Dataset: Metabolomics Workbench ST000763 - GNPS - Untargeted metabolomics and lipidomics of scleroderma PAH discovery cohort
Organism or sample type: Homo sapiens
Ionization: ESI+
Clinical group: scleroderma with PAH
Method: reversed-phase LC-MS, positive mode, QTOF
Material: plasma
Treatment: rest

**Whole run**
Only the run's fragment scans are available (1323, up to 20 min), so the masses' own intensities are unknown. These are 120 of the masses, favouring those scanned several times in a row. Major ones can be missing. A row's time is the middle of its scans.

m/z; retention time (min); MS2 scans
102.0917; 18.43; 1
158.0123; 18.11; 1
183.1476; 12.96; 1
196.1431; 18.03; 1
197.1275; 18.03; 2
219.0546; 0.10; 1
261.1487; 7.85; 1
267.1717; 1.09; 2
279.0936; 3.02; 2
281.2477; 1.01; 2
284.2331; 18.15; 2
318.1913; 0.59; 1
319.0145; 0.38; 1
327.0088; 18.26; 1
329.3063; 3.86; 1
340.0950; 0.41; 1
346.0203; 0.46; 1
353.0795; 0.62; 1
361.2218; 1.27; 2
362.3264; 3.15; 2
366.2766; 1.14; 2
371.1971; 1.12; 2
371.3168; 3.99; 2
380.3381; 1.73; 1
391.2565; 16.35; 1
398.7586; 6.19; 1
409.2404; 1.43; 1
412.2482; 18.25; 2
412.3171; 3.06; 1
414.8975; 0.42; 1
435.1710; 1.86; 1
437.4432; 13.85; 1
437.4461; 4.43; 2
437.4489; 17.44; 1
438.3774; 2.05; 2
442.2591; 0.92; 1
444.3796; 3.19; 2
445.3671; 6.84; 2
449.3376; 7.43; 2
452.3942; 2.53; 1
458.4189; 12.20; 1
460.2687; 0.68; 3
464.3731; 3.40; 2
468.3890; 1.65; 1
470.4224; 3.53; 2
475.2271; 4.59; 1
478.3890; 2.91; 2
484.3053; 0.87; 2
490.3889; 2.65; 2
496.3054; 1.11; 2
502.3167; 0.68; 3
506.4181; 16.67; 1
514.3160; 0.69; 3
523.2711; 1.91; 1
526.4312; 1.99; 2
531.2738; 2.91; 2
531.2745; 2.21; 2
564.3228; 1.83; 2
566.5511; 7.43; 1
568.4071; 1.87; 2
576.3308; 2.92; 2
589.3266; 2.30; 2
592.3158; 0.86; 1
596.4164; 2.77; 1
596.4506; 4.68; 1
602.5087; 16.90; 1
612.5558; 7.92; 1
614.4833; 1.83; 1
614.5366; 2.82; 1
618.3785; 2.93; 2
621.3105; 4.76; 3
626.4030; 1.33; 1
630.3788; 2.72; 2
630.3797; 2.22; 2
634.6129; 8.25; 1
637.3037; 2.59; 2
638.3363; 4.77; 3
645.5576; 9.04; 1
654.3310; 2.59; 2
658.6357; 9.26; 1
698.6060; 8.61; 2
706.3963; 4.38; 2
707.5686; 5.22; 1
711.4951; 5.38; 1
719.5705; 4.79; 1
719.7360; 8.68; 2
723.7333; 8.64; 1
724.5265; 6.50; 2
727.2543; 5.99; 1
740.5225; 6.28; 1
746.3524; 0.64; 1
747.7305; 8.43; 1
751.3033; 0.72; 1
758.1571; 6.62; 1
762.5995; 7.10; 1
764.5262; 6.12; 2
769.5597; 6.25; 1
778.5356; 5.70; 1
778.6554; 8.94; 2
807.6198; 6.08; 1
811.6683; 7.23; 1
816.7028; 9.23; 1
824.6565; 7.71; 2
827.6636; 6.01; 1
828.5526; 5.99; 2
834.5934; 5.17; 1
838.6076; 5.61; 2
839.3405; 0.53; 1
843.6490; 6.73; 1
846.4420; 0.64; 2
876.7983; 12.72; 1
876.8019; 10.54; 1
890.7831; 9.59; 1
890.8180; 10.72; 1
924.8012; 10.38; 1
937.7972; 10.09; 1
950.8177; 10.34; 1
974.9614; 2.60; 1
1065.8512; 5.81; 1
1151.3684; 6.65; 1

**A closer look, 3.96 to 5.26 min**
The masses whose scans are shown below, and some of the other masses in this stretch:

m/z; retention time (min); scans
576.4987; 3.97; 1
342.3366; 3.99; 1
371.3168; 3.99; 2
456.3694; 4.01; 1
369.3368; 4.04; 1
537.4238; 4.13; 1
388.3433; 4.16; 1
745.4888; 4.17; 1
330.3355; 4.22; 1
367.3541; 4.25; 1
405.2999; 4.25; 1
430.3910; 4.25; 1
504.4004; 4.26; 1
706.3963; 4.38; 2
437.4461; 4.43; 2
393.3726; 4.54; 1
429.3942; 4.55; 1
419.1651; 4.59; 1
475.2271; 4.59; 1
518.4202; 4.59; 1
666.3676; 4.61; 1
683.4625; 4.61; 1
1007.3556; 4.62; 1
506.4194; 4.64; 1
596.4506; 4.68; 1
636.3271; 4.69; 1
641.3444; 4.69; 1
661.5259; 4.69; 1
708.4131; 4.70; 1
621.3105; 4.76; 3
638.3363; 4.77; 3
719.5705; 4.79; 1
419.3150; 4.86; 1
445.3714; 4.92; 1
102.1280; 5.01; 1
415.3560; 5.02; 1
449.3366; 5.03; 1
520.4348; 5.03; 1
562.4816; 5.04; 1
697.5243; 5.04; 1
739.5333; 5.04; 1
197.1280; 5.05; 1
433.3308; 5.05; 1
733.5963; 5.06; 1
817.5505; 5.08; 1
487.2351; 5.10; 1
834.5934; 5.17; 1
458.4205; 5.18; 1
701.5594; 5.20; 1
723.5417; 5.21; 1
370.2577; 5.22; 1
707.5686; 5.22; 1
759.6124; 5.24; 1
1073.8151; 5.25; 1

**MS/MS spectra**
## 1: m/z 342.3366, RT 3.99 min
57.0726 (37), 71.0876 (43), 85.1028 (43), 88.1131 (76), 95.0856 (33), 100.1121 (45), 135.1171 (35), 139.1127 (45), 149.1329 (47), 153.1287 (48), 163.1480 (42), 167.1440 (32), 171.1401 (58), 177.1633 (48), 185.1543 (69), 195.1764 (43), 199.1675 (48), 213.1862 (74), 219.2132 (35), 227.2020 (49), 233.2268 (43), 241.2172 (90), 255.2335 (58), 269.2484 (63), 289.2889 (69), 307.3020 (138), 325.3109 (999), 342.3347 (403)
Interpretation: Composition C21H44NO2+; not identified further.
Candidates for C21H40O2 [M+NH4]+, with the chance of each: 0.10 10-[(1R,2S)-2-octylcyclopropyl]decanoic acid, CCCCCCCCC1CC1CCCCCCCCCC(=O)O | 0.90 not listed
Peak assignments: 342.3347 C21H44NO2+ (precursor) | 325.3109 C21H41O2+ | 307.3020 C21H39O+ | 289.2889 C21H37+ | 269.2484 C17H33O2+ | 255.2335 C16H31O2+ | 241.2172 C15H29O2+ | 227.2020 C14H27O2+ | 213.1862 C13H25O2+ | 185.1543 C11H21O2+ | 177.1633 C13H21+ | 163.1480 C12H19+ | 153.1287 C10H17O+ | 149.1329 C11H17+ | 139.1127 C9H15O+

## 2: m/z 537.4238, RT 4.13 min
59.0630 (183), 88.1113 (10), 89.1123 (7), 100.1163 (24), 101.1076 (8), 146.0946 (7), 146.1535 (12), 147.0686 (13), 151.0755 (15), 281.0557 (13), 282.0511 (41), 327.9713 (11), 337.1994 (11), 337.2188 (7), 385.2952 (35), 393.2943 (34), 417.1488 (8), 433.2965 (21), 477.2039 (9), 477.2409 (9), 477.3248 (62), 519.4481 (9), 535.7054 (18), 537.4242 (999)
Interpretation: Low-mass fragments fit 146.1535 C8H20NO+, 88.1113 C5H14N+. Formula: undetermined. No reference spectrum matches.

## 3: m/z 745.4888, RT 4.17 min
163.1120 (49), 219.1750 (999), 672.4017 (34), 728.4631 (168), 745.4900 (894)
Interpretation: [M+NH4]+ of C44H61N3O6; best candidate, uncertain: CC(C)(C)c1cc(Cn2c(=O)n(Cc3cc(C(C)(C)C)c(O)c(C(C)(C)C)c3)c(=O)n(Cc3cc(C(C)(C)C)c(O)c(C(C)(C)C)c3)c2=O)ccc1O. Likely class: Benzene and substituted derivatives.
Candidates for C44H61N3O6 [M+NH4]+, with the chance of each: 0.67 CC(C)(C)c1cc(Cn2c(=O)n(Cc3cc(C(C)(C)C)c(O)c(C(C)(C)C)c3)c(=O)n(Cc3cc(C(C)(C)C)c(O)c(C(C)(C)C)c3)c2=O)ccc1O | 0.33 not listed
Peak assignments: 745.4900 C44H65N4O6+ (precursor) | 728.4631 C44H62N3O6+ | 219.1750 C15H23O+ | 163.1120 C11H15O+

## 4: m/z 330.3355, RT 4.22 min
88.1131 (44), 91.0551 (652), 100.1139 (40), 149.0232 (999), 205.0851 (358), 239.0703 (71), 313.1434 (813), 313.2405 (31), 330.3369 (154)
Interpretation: Best ion formula, uncertain: C20H44NO2+. Much of the strong signal is not assigned to this ion.

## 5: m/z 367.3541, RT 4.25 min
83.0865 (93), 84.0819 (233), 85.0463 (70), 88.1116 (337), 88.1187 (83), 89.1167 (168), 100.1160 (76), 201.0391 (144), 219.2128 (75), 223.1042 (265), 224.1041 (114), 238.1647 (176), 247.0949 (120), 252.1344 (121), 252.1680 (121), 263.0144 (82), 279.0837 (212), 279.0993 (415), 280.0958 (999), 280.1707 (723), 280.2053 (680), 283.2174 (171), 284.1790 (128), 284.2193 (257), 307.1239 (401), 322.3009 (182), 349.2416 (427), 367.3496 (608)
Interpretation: Low-mass fragments fit 88.1116 C5H14N+, 84.0819 C5H10N+, 83.0865 C6H11+. Commonly read as 84.0819 (lysine or pipecolate immonium), though other structures fit. Formula: undetermined. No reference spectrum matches.

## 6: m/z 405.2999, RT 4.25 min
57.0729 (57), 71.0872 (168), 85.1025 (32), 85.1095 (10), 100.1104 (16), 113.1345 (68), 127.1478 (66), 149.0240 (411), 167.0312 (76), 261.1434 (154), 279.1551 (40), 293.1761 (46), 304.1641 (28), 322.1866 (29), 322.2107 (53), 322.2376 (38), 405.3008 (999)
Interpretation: Composition C25H41O4+; not identified further. This scan alone may not settle the call.

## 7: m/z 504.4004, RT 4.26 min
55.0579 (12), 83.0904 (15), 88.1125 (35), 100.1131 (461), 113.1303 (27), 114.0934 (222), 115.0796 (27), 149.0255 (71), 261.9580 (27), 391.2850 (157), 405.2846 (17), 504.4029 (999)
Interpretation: Low-mass fragments fit 100.1131 C6H14N+, 88.1125 C5H14N+. Formula: undetermined. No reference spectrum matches.

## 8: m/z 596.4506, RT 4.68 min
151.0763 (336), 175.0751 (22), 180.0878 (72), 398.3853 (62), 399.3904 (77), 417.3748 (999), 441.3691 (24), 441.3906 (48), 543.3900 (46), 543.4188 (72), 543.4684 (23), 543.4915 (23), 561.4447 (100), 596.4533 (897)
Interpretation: Ion C34H62NO7+, likely [M+NH4]+ of C34H58O7; structure open. Likely class: Prenol lipids.
Candidates for C34H58O7 [M+NH4]+, with the chance of each: 0.08 Cc1c(OC2OC(CO)C(O)C(O)C2O)cc2c(c1C)OC(C)(CCCC(C)CCCC(C)CCCC(C)C)CC2 (in silico) | 0.05 Cc1c(C)c2c(c(C3OC(CO)C(O)C(O)C3O)c1O)CCC(C)(CCCC(C)CCCC(C)CCCC(C)C)O2 | 0.87 not listed
Peak assignments: 596.4533 C34H62NO7+ (precursor) | 417.3748 C28H49O2+ | 180.0878 C6H14NO5+ | 151.0763 C9H11O2+

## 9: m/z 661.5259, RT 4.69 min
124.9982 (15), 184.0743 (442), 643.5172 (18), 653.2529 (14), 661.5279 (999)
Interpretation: SM 31:1;O2, C36H73N2O6P, [M+H]+; sphingomyelin by its class-specific fragments.
Peak assignments: 661.5279 C36H74N2O6P+ (precursor) | 184.0743 C5H15NO4P+

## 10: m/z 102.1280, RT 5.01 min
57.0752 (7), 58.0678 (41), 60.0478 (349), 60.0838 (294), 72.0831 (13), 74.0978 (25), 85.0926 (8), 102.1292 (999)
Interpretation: Best ion formula, uncertain: C6H16N+.

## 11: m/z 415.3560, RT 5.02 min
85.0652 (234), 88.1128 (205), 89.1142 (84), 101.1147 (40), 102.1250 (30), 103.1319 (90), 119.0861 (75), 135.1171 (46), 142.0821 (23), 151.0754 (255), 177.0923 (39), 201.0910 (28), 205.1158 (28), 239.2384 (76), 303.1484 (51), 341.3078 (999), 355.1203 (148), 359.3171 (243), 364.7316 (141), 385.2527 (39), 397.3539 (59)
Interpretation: Composition C28H47O2+; not identified further. This scan alone may not settle the call.

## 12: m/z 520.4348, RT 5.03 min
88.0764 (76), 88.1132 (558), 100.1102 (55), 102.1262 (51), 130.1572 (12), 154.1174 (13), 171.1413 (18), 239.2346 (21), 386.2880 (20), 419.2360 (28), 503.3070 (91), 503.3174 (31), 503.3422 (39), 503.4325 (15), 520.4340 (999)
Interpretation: Best ion formula, uncertain: C30H59NNaO4+. Another ion of the same compound would help confirm this.
Peak assignments: 520.4340 C30H59NNaO4+ (precursor) | 88.1132 C5H14N+ | 88.0764 C4H10NO+

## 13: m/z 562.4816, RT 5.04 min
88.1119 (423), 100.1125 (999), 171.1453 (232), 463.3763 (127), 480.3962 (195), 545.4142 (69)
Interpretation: Low-mass fragments fit 100.1125 C6H14N+, 88.1119 C5H14N+. Ranked ion formulas (unconfirmed): C35H64NO4+ 0.39. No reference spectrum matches.

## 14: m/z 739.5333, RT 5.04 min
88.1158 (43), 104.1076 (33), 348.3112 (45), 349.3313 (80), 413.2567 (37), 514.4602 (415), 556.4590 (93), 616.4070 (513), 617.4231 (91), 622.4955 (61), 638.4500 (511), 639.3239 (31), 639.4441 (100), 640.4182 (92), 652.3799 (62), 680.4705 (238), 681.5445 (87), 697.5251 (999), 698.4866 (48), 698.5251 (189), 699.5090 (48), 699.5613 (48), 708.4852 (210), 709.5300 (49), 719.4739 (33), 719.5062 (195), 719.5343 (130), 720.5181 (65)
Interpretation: Ion C39H77N2NaO7P+, likely [M+Na]+ of C39H77N2O7P; structure open. This scan alone may not settle the call.
Peak assignments: 709.5300 C38H75N2NaO6P+ | 697.5251 C37H75N2NaO6P+ | 638.4500 C34H66NNaO6P+ | 348.3112 C19H42NO4+

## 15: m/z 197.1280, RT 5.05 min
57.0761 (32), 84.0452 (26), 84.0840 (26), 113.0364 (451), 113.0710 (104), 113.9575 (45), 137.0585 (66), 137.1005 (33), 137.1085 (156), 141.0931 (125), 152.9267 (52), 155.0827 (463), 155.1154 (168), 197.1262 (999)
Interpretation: Low-mass fragments fit 137.1085 C8H13N2+, 113.0710 C5H9N2O+, 84.0452 C4H6NO+. Formula: undetermined. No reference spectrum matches.

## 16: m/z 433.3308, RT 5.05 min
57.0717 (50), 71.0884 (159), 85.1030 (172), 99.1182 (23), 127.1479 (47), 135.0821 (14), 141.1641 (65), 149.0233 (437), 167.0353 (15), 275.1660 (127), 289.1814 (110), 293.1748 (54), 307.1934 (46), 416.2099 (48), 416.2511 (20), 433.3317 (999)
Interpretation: Ion C27H45O4+, likely [M+H]+ of C27H44O4; structure open. Likely class: Benzene and substituted derivatives.
Peak assignments: 433.3317 C27H45O4+ (precursor) | 293.1748 C17H25O4+ | 289.1814 C18H25O3+ | 275.1660 C17H23O3+ | 149.0233 C8H5O3+ | 141.1641 C10H21+ | 127.1479 C9H19+

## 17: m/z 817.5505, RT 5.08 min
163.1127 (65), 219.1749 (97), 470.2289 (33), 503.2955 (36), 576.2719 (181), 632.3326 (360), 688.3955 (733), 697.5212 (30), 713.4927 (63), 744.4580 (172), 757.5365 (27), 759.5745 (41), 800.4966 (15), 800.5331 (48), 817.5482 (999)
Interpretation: Best ion formula, uncertain: C48H73N4O7+. This scan alone may not settle the call.
Peak assignments: 817.5482 C48H73N4O7+ (precursor) | 744.4580 C44H62N3O7+ | 713.4927 C45H65N2O5+ | 688.3955 C40H54N3O7+ | 632.3326 C36H46N3O7+ | 576.2719 C32H38N3O7+ | 470.2289 C25H32N3O6+ | 219.1749 C15H23O+ | 163.1127 C11H15O+

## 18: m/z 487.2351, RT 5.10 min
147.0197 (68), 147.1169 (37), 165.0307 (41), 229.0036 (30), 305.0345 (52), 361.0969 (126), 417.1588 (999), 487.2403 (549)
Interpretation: Ion C24H41O6P2+, likely [M+H]+ of C24H40O6P2; structure open.
Candidates for C24H40O6P2 [M+H]+, with the chance of each: 0.20 CC(C)(C)COP1OCC2(CO1)COP(Oc1ccc(C(C)(C)C)cc1C(C)(C)C)OC2 (in silico) | 0.80 not listed
Peak assignments: 487.2403 C24H41O6P2+ (precursor) | 417.1588 C19H31O6P2+ | 361.0969 C15H23O6P2+ | 305.0345 C11H15O6P2+

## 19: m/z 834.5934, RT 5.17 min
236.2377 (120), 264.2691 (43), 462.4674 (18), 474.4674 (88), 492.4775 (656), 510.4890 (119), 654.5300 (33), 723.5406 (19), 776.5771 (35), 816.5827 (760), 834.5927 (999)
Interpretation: Tentatively the lipid Hex2Cer 32:1;O2 (C44H83NO13, [M+H]+).
Peak assignments: 834.5927 C44H84NO13+ (precursor) | 816.5827 C44H82NO12+ | 654.5300 C38H72NO7+ | 510.4890 C32H64NO3+ | 492.4775 C32H62NO2+ | 474.4674 C32H60NO+ | 264.2691 C18H34N+ | 236.2377 C16H30N+

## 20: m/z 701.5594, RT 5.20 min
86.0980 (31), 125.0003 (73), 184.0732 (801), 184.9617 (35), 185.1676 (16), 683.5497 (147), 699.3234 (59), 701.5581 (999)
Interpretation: SM 34:2;O2, C39H77N2O6P, [M+H]+; sphingomyelin by its class-specific fragments.
Peak assignments: 701.5581 C39H78N2O6P+ (precursor) | 683.5497 C39H76N2O5P+ | 184.0732 C5H15NO4P+ | 125.0003 C2H6O4P+

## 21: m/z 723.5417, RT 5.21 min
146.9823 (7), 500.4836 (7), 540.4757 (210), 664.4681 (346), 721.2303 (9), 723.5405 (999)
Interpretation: Elutes with scan 20, and together they fit one molecule, C39H77N2O6P, as [M+H]+ there and [M+Na]+ here. Tentatively the lipid SM 34:2;O2 (C39H77N2O6P, [M+Na]+).
Peak assignments: 723.5405 C39H77N2NaO6P+ (precursor) | 664.4681 C36H68NNaO6P+

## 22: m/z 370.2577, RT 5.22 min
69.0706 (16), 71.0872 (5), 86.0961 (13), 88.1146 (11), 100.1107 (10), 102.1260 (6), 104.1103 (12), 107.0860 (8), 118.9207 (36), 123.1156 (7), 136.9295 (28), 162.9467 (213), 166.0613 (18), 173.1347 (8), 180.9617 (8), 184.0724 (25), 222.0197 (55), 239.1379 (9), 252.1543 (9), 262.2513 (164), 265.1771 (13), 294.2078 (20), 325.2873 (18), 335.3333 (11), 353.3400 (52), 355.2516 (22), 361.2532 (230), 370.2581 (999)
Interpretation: Low-mass fragments fit 86.0961 C5H12N+, 69.0706 C5H9+. Formula: undetermined. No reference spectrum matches.

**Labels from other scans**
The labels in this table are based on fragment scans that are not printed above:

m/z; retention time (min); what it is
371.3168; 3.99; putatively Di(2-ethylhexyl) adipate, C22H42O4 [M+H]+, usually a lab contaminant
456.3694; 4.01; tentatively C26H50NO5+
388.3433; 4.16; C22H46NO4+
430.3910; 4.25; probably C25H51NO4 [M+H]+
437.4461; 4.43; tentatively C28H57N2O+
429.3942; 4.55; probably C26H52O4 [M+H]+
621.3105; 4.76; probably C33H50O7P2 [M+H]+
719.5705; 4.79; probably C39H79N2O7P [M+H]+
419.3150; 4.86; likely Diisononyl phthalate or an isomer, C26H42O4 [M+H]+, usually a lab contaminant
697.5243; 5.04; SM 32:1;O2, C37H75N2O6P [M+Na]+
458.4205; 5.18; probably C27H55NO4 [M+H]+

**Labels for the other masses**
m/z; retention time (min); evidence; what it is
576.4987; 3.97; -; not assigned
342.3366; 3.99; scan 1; C21H44NO2+
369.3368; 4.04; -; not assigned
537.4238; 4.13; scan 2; not assigned
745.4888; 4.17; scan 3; tentatively CC(C)(C)c1cc(Cn2c(=O)n(Cc3cc(C(C)(C)C)c(O)c(C(C)(C)C)c3)c(=O)n(Cc3cc(C(C)(C)C)c(O)c(C(C)(C)C)c3)c2=O)ccc1O, C44H61N3O6 [M+NH4]+, usually a lab contaminant
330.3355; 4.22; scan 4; tentatively C20H44NO2+ (the spectrum may be mixed)
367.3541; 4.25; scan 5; not assigned
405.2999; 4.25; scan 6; probably C25H41O4+
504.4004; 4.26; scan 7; not assigned
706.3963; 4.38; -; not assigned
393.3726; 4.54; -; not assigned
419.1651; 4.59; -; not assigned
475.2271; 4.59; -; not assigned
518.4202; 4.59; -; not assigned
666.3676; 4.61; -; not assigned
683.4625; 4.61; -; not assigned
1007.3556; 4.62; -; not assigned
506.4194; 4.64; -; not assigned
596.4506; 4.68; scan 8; probably C34H58O7 [M+NH4]+
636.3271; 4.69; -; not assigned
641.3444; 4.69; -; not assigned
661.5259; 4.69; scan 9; SM 31:1;O2, C36H73N2O6P [M+H]+
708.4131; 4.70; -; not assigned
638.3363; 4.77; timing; probably [M+NH4]+ of the molecule that gives 621.3105 (C33H50O7P2)
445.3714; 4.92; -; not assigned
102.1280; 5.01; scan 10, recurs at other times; tentatively C6H16N+ (perhaps background, or a peak's tail)
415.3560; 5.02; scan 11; probably C28H47O2+
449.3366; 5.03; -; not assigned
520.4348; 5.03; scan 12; tentatively C30H59NNaO4+
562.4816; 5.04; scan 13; not assigned
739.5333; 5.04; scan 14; probably C39H77N2O7P [M+Na]+
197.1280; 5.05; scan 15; not assigned
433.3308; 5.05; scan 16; probably C27H44O4 [M+H]+
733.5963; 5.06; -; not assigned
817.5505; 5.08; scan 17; tentatively C48H73N4O7+
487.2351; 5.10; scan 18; probably C24H40O6P2 [M+H]+
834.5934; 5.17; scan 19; tentatively Hex2Cer 32:1;O2, C44H83NO13 [M+H]+
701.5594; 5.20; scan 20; SM 34:2;O2, C39H77N2O6P [M+H]+
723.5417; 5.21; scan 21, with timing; probably [M+Na]+ of the molecule that gives 701.5594 (SM 34:2;O2)
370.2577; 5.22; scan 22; not assigned
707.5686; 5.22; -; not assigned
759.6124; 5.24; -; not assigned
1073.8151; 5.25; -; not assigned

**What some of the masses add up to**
- At 4.76 min, 2 masses probably come from one molecule, C33H50O7P2: 621.3105 [M+H]+ and 638.3363 [M+NH4]+.
- At 5.20 min, 2 masses probably come from one molecule, SM 34:2;O2 (C39H77N2O6P): 701.5594 [M+H]+ and 723.5417 [M+Na]+.